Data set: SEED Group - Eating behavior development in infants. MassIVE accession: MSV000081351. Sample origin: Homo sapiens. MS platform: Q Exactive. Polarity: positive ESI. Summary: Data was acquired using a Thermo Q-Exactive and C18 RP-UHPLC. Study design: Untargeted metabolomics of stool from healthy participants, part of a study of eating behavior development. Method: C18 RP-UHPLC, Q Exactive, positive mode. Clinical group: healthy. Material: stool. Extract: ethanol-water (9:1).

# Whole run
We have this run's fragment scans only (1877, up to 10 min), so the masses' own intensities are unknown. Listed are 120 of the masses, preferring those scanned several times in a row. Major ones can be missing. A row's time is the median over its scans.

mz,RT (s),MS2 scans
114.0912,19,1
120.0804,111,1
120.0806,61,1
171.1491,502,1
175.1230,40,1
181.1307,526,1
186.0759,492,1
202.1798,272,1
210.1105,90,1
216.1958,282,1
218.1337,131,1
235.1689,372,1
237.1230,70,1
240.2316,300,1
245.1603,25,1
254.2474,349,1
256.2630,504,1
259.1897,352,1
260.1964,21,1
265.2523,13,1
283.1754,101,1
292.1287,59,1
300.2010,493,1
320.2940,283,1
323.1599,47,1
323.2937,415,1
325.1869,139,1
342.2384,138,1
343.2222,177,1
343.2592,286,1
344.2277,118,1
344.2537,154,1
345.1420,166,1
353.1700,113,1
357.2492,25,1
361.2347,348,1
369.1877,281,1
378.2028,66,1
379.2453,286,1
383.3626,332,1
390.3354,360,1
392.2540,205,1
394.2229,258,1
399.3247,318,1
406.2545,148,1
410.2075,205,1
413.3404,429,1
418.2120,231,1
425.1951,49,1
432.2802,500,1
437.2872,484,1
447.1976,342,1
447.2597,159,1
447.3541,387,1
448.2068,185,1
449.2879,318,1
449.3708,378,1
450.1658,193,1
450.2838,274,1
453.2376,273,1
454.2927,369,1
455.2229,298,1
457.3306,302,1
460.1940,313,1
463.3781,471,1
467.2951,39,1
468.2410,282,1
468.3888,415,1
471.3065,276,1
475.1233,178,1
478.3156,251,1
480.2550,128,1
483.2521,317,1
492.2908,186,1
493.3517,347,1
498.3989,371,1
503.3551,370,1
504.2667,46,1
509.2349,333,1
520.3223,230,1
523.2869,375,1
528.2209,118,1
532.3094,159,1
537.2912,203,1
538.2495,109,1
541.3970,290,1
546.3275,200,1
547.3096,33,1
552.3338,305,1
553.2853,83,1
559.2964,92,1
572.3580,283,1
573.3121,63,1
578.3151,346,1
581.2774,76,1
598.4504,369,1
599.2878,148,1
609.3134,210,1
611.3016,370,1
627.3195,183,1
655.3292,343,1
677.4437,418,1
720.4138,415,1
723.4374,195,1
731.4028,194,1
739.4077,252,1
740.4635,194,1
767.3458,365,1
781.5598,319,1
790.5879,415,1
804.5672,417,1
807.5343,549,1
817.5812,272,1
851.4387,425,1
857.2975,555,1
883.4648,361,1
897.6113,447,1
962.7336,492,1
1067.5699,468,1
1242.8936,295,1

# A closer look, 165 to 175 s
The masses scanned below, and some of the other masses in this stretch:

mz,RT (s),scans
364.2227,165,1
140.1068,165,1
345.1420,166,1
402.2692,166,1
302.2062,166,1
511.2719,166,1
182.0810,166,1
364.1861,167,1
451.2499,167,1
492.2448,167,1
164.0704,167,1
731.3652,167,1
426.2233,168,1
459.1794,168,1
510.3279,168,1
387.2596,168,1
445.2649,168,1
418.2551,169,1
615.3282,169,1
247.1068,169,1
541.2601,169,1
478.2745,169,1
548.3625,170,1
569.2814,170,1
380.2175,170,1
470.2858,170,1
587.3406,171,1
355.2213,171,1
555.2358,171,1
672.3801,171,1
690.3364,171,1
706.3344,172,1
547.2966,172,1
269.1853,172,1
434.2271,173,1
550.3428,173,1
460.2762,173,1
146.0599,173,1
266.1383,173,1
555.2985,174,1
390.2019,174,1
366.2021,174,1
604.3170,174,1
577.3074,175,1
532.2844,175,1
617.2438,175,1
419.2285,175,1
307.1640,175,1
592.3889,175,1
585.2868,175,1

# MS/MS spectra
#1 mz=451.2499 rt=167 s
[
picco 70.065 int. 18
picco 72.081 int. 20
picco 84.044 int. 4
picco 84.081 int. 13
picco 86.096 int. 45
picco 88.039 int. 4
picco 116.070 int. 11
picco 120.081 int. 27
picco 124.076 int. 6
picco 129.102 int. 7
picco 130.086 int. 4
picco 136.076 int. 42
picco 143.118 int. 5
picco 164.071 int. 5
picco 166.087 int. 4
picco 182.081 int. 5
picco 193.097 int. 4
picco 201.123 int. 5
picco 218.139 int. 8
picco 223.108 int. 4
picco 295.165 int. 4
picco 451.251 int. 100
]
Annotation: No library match. Formula candidates: C17H35N6O8+ 0.11. By mass alone: 166.087 C9H12NO2+, 143.118 C7H15N2O+, 136.076 C8H10NO+, 129.102 C6H13N2O+, 124.076 C7H10NO+, 120.081 C8H10N+, 116.070 C5H10NO2+, 88.039 C3H6NO2+, 86.096 C5H12N+, 84.081 C5H10N+, 84.044 C4H6NO+, 72.081 C4H10N+, 70.065 C4H8N+.

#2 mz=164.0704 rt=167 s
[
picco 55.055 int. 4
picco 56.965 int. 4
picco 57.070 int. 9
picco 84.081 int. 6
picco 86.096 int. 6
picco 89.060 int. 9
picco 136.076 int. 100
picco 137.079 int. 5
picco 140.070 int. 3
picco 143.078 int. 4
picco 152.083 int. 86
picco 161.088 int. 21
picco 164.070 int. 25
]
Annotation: Ion C9H10NO2+, likely [M+H]+ of C9H9NO2; structure open.

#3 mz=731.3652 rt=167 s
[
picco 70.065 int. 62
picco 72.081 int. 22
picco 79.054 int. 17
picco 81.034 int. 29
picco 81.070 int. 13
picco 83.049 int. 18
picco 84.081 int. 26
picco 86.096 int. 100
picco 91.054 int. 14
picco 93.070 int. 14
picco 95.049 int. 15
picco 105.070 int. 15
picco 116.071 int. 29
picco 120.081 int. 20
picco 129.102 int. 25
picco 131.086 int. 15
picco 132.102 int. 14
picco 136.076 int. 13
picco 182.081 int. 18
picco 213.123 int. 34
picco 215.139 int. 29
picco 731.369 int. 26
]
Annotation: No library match. No confident formula. By mass alone: 136.076 C8H10NO+, 132.102 C6H14NO2+, 131.086 C10H11+, 129.102 C6H13N2O+, 120.081 C8H10N+, 116.071 C5H10NO2+, 105.070 C8H9+, 95.049 C6H7O+, 93.070 C7H9+, 91.054 C7H7+, 86.096 C5H12N+, 84.081 C5H10N+, 83.049 C5H7O+, 81.070 C6H9+, 81.034 C5H5O+, 79.054 C6H7+, 72.081 C4H10N+, 70.065 C4H8N+.

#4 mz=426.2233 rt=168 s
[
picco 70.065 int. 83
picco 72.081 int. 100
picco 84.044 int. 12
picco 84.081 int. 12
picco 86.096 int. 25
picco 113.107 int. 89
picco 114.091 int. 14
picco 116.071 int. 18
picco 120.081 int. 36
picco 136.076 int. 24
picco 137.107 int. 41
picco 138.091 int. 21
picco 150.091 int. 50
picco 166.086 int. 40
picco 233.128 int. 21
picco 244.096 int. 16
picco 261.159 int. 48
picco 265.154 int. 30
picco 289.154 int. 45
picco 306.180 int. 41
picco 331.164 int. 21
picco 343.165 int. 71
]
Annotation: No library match. Formula candidates: C20H32N3O7+ 0.30. By mass alone: 150.091 C9H12NO+, 138.091 C8H12NO+, 137.107 C8H13N2+, 136.076 C8H10NO+, 120.081 C8H10N+, 116.071 C5H10NO2+, 114.091 C6H12NO+, 113.107 C6H13N2+, 86.096 C5H12N+, 84.081 C5H10N+, 84.044 C4H6NO+, 72.081 C4H10N+, 70.065 C4H8N+.

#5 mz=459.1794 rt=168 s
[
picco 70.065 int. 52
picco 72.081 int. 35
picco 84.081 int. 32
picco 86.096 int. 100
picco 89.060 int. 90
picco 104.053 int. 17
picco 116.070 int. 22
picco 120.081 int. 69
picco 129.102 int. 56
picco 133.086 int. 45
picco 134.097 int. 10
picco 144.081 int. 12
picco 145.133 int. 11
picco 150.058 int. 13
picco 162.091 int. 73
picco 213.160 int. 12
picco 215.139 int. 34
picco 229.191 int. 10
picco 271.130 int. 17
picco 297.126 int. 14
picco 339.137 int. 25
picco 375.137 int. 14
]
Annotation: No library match. Formula candidates: C20H31N2O8S+ 0.20. Mass differences fit C6H10O5 to 297.126. By mass alone: 145.133 C7H17N2O+, 144.081 C10H10N+, 134.097 C9H12N+, 133.086 C6H13O3+, 129.102 C6H13N2O+, 120.081 C8H10N+, 116.070 C5H10NO2+, 89.060 C4H9O2+, 86.096 C5H12N+, 84.081 C5H10N+, 72.081 C4H10N+, 70.065 C4H8N+.

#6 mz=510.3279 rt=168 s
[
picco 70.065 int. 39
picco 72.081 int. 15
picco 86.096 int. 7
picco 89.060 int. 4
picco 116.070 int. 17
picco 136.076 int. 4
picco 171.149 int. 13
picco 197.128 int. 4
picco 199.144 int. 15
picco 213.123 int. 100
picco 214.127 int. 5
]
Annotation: Tentatively CC(C)C(N)C(=O)NC(C(=O)NC(C(=O)N1CCCC1C(=O)N1CCCC1C(=O)O)C(C)C)C(C)C or a related isomer (C25H43N5O6, [M+H]+).
Peak formulas, by exact mass:
  70.065: C4H8N+
  72.081: C4H10N+
  86.096: C5H12N+
  116.070: C5H10NO2+
  171.149: C9H19N2O+
  199.144: C10H19N2O2+
  213.123: C10H17N2O3+

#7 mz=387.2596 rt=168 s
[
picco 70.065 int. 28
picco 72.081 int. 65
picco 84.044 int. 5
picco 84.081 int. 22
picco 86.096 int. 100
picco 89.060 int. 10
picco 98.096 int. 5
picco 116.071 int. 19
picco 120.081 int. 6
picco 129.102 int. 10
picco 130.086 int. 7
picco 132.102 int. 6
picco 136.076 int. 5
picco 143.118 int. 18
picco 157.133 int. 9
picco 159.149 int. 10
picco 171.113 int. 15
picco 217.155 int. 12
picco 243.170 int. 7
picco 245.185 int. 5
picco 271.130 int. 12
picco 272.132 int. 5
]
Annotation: Ion C18H35N4O5+, likely [M+H]+ of C18H34N4O5; structure open. Likely class: Polypeptides.
Peak formulas, by exact mass:
  70.065: C4H8N+
  72.081: C4H10N+
  84.044: C4H6NO+
  84.081: C5H10N+
  86.096: C5H12N+
  98.096: C6H12N+
  116.071: C5H10NO2+
  120.081: C8H10N+
  129.102: C6H13N2O+
  130.086: C6H12NO2+
  132.102: C6H14NO2+
  136.076: C8H10NO+
  143.118: C7H15N2O+
  157.133: C8H17N2O+
  159.149: C8H19N2O+
  171.113: C8H15N2O2+
  217.155: C10H21N2O3+
  243.170: C12H23N2O3+
  245.185: C12H25N2O3+
  271.130: C12H19N2O5+

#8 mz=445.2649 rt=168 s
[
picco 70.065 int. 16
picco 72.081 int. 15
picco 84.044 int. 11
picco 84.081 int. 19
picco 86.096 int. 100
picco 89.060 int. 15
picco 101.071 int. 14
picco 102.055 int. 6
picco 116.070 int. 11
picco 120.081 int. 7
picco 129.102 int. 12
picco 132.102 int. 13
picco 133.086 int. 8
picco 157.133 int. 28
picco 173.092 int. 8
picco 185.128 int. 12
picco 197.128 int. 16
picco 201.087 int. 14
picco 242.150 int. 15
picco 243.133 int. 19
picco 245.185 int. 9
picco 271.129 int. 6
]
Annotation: Ion C20H37N4O7+, likely [M+H]+ of C20H36N4O7; structure open.
Peak formulas, by exact mass:
  70.065: C4H8N+
  72.081: C4H10N+
  84.044: C4H6NO+
  84.081: C5H10N+
  86.096: C5H12N+
  89.060: C4H9O2+
  101.071: C4H9N2O+
  102.055: C4H8NO2+
  116.070: C5H10NO2+
  120.081: C8H10N+
  129.102: C6H13N2O+
  132.102: C6H14NO2+
  133.086: C6H13O3+
  157.133: C8H17N2O+
  173.092: C7H13N2O3+
  185.128: C9H17N2O2+
  197.128: C10H17N2O2+
  201.087: C8H13N2O4+
  242.150: C11H20N3O3+
  243.133: C11H19N2O4+
  245.185: C12H25N2O3+
  271.129: C12H19N2O5+
Candidates for C20H36N4O7 [M+H]+, with the chance of each:
  CCC(C)C(NC(=O)C(C)NC(=O)C(CCC(=O)O)NC(=O)C(N)CC(C)C)C(=O)O (in silico), p=10%
  something else, p=90%

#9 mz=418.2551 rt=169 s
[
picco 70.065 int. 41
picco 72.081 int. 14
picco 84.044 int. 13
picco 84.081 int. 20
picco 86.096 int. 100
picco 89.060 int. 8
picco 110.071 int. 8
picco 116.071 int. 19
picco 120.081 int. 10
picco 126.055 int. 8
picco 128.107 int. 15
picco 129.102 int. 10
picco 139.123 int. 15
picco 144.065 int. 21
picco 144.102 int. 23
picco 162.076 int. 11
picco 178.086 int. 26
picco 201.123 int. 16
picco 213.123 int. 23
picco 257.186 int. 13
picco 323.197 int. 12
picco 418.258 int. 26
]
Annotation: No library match. Formula candidates: C19H36N3O7+ 0.30. By mass alone: 144.102 C7H14NO2+, 144.065 C6H10NO3+, 139.123 C8H15N2+, 128.107 C7H14NO+, 126.055 C6H8NO2+, 120.081 C8H10N+, 116.071 C5H10NO2+, 110.071 C5H8N3+, 89.060 C4H9O2+, 86.096 C5H12N+, 84.081 C5H10N+, 84.044 C4H6NO+, 72.081 C4H10N+, 70.065 C4H8N+.

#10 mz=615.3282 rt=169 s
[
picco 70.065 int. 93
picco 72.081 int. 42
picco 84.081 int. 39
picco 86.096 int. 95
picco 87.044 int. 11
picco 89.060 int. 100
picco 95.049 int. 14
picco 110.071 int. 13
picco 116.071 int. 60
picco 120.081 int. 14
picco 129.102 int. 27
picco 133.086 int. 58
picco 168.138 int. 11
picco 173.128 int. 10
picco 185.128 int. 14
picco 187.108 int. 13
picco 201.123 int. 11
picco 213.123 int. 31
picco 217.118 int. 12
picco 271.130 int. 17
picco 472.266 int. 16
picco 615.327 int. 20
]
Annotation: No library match. No confident formula. By mass alone: 168.138 C10H18NO+, 133.086 C6H13O3+, 120.081 C8H10N+, 116.071 C5H10NO2+, 110.071 C5H8N3+, 95.049 C6H7O+, 89.060 C4H9O2+, 87.044 C4H7O2+, 86.096 C5H12N+, 84.081 C5H10N+, 72.081 C4H10N+, 70.065 C4H8N+.

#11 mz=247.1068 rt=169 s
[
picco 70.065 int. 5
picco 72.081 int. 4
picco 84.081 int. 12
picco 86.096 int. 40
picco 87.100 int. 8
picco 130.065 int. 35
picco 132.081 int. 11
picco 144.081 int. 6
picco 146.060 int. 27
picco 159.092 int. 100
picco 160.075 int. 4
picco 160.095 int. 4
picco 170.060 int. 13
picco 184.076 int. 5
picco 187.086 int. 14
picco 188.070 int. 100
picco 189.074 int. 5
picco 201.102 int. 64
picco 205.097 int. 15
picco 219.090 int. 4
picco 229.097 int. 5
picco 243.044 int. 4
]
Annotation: N-Acetyltryptophan, C13H14N2O3, [M+H]+, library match (level 2). SMILES CC(=O)NC(Cc1c[nH]c2ccccc12)C(=O)O A positional isomer or stereoisomer could give the same spectrum.
Peak formulas, by exact mass:
  130.065: C9H8N+ indolylmethyl (quinolinium)
  132.081: C9H10N+
  144.081: C10H10N+
  146.060: C9H8NO+
  159.092: C10H11N2+ tryptophan immonium
  160.075: C10H10NO+
  170.060: C11H8NO+
  184.076: C12H10NO+
  187.086: C11H11N2O+
  188.070: C11H10NO2+
  201.102: C12H13N2O+
  205.097: C11H13N2O2+
  229.097: C13H13N2O2+

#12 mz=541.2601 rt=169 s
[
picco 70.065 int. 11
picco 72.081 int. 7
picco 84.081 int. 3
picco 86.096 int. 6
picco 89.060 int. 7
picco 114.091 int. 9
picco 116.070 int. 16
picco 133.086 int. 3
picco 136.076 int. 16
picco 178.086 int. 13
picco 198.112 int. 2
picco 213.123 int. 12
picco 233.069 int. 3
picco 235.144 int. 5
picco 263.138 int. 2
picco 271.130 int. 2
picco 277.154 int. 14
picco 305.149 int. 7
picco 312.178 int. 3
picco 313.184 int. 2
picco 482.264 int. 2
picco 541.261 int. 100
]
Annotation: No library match. No confident formula. By mass alone: 136.076 C8H10NO+, 133.086 C6H13O3+, 116.070 C5H10NO2+, 114.091 C6H12NO+, 89.060 C4H9O2+, 86.096 C5H12N+, 84.081 C5H10N+, 72.081 C4H10N+, 70.065 C4H8N+.

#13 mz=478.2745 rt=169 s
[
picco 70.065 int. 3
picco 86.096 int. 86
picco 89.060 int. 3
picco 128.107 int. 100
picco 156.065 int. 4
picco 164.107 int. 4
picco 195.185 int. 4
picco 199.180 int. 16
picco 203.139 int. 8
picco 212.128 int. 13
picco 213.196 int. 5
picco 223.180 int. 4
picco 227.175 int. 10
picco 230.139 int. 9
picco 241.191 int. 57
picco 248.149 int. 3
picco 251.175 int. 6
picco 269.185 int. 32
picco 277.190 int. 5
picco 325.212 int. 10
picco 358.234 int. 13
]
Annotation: Ion C21H40N3O9+, likely [M+H]+ of C21H39N3O9; structure open.
Peak formulas, by exact mass:
  86.096: C5H12N+
  128.107: C7H14NO+
  164.107: C10H14NO+
  199.180: C11H23N2O+
  203.139: C9H19N2O3+
  212.128: C11H18NO3+
  213.196: C12H25N2O+
  227.175: C12H23N2O2+
  230.139: C11H20NO4+
  241.191: C13H25N2O2+
  251.175: C14H23N2O2+
  269.185: C14H25N2O3+
  325.212: C17H29N2O4+
  358.234: C17H32N3O5+

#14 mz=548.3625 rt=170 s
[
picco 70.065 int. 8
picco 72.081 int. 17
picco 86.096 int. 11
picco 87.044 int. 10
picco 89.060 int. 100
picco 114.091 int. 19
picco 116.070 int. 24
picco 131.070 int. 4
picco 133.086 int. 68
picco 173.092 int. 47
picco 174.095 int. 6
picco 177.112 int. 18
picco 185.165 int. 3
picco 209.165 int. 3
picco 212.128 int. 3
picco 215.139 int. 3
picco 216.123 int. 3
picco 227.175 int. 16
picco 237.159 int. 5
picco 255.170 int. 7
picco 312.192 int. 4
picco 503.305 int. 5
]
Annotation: Composition C24H54NO12+; not identified further. This scan alone may not settle the call.
Peak formulas, by exact mass:
  87.044: C4H7O2+
  89.060: C4H9O2+
  131.070: C6H11O3+
  133.086: C6H13O3+
  177.112: C8H17O4+
  503.305: C22H47O12+

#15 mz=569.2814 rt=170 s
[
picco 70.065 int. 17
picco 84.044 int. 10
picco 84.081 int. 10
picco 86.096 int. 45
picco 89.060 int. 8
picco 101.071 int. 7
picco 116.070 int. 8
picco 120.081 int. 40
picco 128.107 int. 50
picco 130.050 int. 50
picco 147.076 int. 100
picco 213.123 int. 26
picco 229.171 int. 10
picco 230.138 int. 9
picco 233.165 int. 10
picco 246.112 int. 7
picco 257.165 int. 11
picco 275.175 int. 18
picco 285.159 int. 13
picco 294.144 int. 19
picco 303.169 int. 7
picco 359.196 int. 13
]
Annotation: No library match. Formula candidates: C26H41N4O10+ 0.08. By mass alone: 147.076 C5H11N2O3+, 130.050 C5H8NO3+, 128.107 C7H14NO+, 120.081 C8H10N+, 116.070 C5H10NO2+, 101.071 C4H9N2O+, 89.060 C4H9O2+, 86.096 C5H12N+, 84.081 C5H10N+, 84.044 C4H6NO+, 70.065 C4H8N+.

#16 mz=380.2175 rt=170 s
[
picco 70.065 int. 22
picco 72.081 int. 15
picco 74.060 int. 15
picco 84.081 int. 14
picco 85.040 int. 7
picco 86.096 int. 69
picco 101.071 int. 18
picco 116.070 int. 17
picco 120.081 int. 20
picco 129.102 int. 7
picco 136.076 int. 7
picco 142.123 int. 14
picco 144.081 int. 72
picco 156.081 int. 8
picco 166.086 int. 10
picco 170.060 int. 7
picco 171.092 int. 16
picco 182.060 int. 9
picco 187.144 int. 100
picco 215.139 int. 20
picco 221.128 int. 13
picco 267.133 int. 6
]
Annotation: Tentatively Thr-Ile-Phe, CCC(C)C(NC(=O)C(N)C(C)O)C(=O)NC(Cc1ccccc1)C(=O)O or a related isomer (C19H29N3O5, [M+H]+).
Peak formulas, by exact mass:
  70.065: C4H8N+
  72.081: C4H10N+
  74.060: C3H8NO+
  84.081: C5H10N+
  85.040: C3H5N2O+
  86.096: C5H12N+
  101.071: C4H9N2O+
  116.070: C5H10NO2+
  120.081: C8H10N+
  129.102: C6H13N2O+
  136.076: C8H10NO+
  142.123: C8H16NO+
  144.081: C10H10N+
  156.081: C11H10N+
  166.086: C9H12NO2+
  170.060: C11H8NO+
  171.092: C11H11N2+
  182.060: C12H8NO+
  187.144: C9H19N2O2+
  215.139: C10H19N2O3+
  221.128: C12H17N2O2+
  267.133: C13H19N2O4+
Candidates for C19H29N3O5 [M+H]+, with the chance of each:
  Thr-Ile-Phe, CCC(C)C(NC(=O)C(N)C(C)O)C(=O)NC(Cc1ccccc1)C(=O)O, p=44%
  Thr-Leu-Phe, CC(C)CC(NC(=O)C(N)C(C)O)C(=O)NC(Cc1ccccc1)C(=O)O, p=7%
  something else, p=49%

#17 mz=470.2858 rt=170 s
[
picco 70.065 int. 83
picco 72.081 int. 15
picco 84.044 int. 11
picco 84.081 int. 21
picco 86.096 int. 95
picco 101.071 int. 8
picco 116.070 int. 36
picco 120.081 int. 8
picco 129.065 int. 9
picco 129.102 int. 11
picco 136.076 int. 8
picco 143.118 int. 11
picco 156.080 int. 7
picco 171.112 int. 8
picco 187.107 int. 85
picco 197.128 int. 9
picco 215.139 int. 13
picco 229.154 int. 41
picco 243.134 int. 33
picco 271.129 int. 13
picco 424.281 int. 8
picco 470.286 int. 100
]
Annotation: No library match. Formula candidates: C23H40N3O7+ 0.55. Top candidate: [M+H]+ of C23H39N3O7. Under C23H40N3O7+: assigned product ions: 424.281 C22H38N3O5+, 271.129 C12H19N2O5+, 243.134 C11H19N2O4+, 229.154 C11H21N2O3+, 215.139 C10H19N2O3+, 197.128 C10H17N2O2+, 187.107 C8H15N2O3+, 171.112 C8H15N2O2+, 156.080 C11H10N+, 143.118 C7H15N2O+, 136.076 C8H10NO+, 129.102 C6H13N2O+, 129.065 C5H9N2O2+, 120.081 C8H10N+, 116.070 C5H10NO2+, 101.071 C4H9N2O+, 86.096 C5H12N+, 84.081 C5H10N+, 84.044 C4H6NO+, 72.081 C4H10N+, 70.065 C4H8N+.

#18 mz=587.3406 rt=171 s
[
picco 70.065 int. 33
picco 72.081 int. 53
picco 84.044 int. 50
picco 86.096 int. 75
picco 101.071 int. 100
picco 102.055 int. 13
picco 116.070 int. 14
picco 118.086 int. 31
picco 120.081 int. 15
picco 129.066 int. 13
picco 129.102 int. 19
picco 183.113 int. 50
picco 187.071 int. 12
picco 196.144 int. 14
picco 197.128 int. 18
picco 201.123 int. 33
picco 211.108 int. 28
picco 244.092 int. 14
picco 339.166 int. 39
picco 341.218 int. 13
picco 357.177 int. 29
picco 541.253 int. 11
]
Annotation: Ion C26H47N6O9+, likely [M+H]+ of C26H46N6O9; structure open.
Peak formulas, by exact mass:
  70.065: C4H8N+
  72.081: C4H10N+
  84.044: C4H6NO+
  86.096: C5H12N+
  101.071: C4H9N2O+
  102.055: C4H8NO2+
  116.070: C5H10NO2+
  118.086: C5H12NO2+
  120.081: C8H10N+
  129.066: C5H9N2O2+
  129.102: C6H13N2O+
  183.113: C9H15N2O2+
  187.071: C7H11N2O4+
  196.144: C10H18N3O+
  197.128: C10H17N2O2+
  201.123: C9H17N2O3+
  211.108: C10H15N2O3+
  244.092: C9H14N3O5+
  357.177: C15H25N4O6+

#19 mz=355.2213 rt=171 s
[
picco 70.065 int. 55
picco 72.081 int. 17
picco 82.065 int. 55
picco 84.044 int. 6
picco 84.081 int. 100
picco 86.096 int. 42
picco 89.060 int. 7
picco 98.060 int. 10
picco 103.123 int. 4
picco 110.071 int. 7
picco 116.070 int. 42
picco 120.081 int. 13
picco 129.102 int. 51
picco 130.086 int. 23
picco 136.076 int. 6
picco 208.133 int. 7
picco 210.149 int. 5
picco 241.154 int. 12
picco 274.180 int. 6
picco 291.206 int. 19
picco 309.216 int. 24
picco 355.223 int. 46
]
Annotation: Ion C18H31N2O5+, likely [M+H]+ of C18H30N2O5; structure open.
Peak formulas, by exact mass:
  70.065: C4H8N+
  72.081: C4H10N+
  82.065: C5H8N+
  84.044: C4H6NO+
  84.081: C5H10N+
  86.096: C5H12N+
  98.060: C5H8NO+
  103.123: C5H15N2+
  116.070: C5H10NO2+
  120.081: C8H10N+
  129.102: C6H13N2O+
  130.086: C6H12NO2+
  136.076: C8H10NO+
  208.133: C12H18NO2+
  210.149: C12H20NO2+
  241.154: C12H21N2O3+
  274.180: C17H24NO2+
  291.206: C17H27N2O2+
  309.216: C17H29N2O3+
  355.223: C18H31N2O5+ precursor

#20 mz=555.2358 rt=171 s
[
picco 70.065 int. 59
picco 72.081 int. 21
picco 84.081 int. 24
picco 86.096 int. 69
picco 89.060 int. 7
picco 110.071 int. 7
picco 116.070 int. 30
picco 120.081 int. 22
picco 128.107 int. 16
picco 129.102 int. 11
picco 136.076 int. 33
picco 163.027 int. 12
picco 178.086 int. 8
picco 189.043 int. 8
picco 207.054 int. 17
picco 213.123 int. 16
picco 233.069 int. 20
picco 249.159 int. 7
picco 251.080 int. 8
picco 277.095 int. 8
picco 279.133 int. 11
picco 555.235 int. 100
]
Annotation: Best ion formula, uncertain: C29H36ClN4O5+.
Peak formulas, by exact mass:
  70.065: C4H8N+
  72.081: C4H10N+
  84.081: C5H10N+
  86.096: C5H12N+
  110.071: C5H8N3+
  116.070: C5H10NO2+
  120.081: C8H10N+
  128.107: C7H14NO+
  129.102: C6H13N2O+
  136.076: C8H10NO+
  163.027: C5H8ClN2O2+
  178.086: C10H12NO2+
  189.043: C7H10ClN2O2+
  207.054: C7H12ClN2O3+
  213.123: C10H17N2O3+
  233.069: C9H14ClN2O3+
  249.159: C14H21N2O2+
  277.095: C11H18ClN2O4+
  279.133: C14H19N2O4+
  555.235: C29H36ClN4O5+ precursor

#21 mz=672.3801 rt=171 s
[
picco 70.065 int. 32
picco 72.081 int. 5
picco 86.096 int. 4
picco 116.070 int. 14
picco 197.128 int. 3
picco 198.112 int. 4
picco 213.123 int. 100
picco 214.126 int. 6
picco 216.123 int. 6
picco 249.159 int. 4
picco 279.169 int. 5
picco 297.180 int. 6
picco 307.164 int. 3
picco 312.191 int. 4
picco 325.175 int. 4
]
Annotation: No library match. No confident formula. By mass alone: 116.070 C5H10NO2+, 70.065 C4H8N+.

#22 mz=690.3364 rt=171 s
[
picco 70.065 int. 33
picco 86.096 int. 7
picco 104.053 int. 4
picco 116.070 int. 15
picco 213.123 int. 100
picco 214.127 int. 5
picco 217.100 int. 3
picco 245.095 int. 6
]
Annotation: Composition C30H52N5O11S+; not identified further.
Peak formulas, by exact mass:
  70.065: C4H8N+
  86.096: C5H12N+
  116.070: C5H10NO2+
  213.123: C10H17N2O3+

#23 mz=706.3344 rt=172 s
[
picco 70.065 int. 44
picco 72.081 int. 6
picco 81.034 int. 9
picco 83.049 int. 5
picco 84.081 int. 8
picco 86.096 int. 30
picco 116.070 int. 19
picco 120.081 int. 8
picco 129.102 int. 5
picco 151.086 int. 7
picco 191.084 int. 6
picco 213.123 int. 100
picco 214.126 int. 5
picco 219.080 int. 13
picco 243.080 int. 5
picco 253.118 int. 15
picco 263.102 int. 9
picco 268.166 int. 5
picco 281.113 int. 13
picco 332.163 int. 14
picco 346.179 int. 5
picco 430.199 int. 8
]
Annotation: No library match. No confident formula. By mass alone: 151.086 C8H11N2O+, 120.081 C8H10N+, 116.070 C5H10NO2+, 86.096 C5H12N+, 84.081 C5H10N+, 81.034 C5H5O+, 72.081 C4H10N+, 70.065 C4H8N+.

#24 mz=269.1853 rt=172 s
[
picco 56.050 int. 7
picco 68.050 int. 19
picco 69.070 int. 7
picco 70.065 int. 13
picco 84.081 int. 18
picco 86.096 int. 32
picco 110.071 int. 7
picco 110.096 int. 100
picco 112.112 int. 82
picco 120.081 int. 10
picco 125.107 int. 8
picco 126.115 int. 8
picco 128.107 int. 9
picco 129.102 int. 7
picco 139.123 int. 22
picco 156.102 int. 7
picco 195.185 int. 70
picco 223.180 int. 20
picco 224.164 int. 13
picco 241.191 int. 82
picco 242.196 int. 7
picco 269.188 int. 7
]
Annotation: Composition C14H25N2O3+; not identified further. Likely class: Carboxylic acids and derivatives.
Peak formulas, by exact mass:
  56.050: C3H6N+
  68.050: C4H6N+
  69.070: C5H9+
  70.065: C4H8N+
  84.081: C5H10N+
  86.096: C5H12N+
  110.096: C7H12N+
  112.112: C7H14N+
  120.081: C8H10N+
  125.107: C7H13N2+
  128.107: C7H14NO+
  129.102: C6H13N2O+
  139.123: C8H15N2+
  156.102: C8H14NO2+
  195.185: C12H23N2+
  223.180: C13H23N2O+
  224.164: C13H22NO2+
  241.191: C13H25N2O2+
  269.188: C14H25N2O3+ precursor

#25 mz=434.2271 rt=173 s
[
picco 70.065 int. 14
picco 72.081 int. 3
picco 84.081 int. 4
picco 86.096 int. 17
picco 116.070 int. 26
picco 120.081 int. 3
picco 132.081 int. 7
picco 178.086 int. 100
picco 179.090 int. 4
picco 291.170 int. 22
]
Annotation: Ion C22H32N3O6+, likely [M+H]+ of C22H31N3O6; structure open.
Peak formulas, by exact mass:
  70.065: C4H8N+
  86.096: C5H12N+
  116.070: C5H10NO2+
  132.081: C9H10N+
  178.086: C10H12NO2+
  291.170: C16H23N2O3+

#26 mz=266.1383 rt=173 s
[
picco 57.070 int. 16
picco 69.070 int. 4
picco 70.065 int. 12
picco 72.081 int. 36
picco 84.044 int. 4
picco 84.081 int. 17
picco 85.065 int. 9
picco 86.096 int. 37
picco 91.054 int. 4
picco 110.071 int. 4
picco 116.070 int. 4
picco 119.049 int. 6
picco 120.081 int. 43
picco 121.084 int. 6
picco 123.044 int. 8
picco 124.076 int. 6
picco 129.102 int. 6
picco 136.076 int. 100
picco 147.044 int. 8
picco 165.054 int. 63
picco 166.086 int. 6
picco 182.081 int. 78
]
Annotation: Composition C14H20NO4+; not identified further.
Peak formulas, by exact mass:
  57.070: C4H9+
  70.065: C4H8N+
  72.081: C4H10N+
  84.081: C5H10N+
  85.065: C5H9O+
  86.096: C5H12N+
  91.054: C7H7+
  116.070: C5H10NO2+
  119.049: C8H7O+
  120.081: C8H10N+
  123.044: C7H7O2+
  124.076: C7H10NO+
  136.076: C8H10NO+
  147.044: C9H7O2+
  165.054: C9H9O3+
  166.086: C9H12NO2+
  182.081: C9H12NO3+

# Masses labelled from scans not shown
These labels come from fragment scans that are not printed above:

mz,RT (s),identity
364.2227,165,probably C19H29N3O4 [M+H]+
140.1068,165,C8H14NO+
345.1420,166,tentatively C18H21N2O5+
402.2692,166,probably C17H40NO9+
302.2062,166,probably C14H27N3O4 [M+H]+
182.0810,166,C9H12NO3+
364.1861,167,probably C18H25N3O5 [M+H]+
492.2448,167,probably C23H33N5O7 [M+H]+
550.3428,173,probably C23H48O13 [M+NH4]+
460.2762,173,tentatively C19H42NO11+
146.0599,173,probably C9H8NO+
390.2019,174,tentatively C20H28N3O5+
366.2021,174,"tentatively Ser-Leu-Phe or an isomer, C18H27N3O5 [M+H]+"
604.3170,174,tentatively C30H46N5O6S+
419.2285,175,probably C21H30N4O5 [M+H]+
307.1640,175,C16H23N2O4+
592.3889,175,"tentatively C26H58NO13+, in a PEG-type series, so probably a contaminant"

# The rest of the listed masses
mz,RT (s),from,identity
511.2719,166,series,"likely a PEG-type polymer or detergent, one of a series with steps of C2H4O"
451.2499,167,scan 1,unknown
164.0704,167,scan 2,probably C9H9NO2 [M+H]+
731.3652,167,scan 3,unknown
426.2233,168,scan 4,unknown
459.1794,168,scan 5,unknown
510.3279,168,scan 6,"tentatively CC(C)C(N)C(=O)NC(C(=O)NC(C(=O)N1CCCC1C(=O)N1CCCC1C(=O)O)C(C)C)C(C)C or an isomer, C25H43N5O6 [M+H]+"
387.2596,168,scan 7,probably C18H34N4O5 [M+H]+
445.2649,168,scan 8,probably C20H36N4O7 [M+H]+
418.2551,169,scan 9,unknown
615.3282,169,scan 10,unknown
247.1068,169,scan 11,"putatively N-Acetyltryptophan, C13H14N2O3 [M+H]+"
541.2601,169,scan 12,unknown
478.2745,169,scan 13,probably C21H39N3O9 [M+H]+
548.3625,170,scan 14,"probably C24H54NO12+, in a PEG-type series, so probably a contaminant"
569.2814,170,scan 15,unknown
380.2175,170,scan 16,"tentatively Thr-Ile-Phe or an isomer, C19H29N3O5 [M+H]+"
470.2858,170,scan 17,unknown
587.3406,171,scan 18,probably C26H46N6O9 [M+H]+
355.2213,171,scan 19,probably C18H30N2O5 [M+H]+
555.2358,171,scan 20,tentatively C29H36ClN4O5+
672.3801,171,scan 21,unknown
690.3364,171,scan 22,C30H52N5O11S+
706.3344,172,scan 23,unknown
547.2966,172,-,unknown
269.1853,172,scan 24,C14H25N2O3+
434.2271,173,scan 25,probably C22H31N3O6 [M+H]+
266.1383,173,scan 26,C14H20NO4+
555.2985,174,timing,probably [M+Na]+ of the molecule that gives 550.3428 (C23H48O13)
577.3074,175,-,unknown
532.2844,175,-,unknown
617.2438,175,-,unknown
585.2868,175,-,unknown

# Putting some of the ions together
- At 173 s, 2 masses probably come from one molecule, C23H48O13: 550.3428 [M+NH4]+ and 555.2985 [M+Na]+.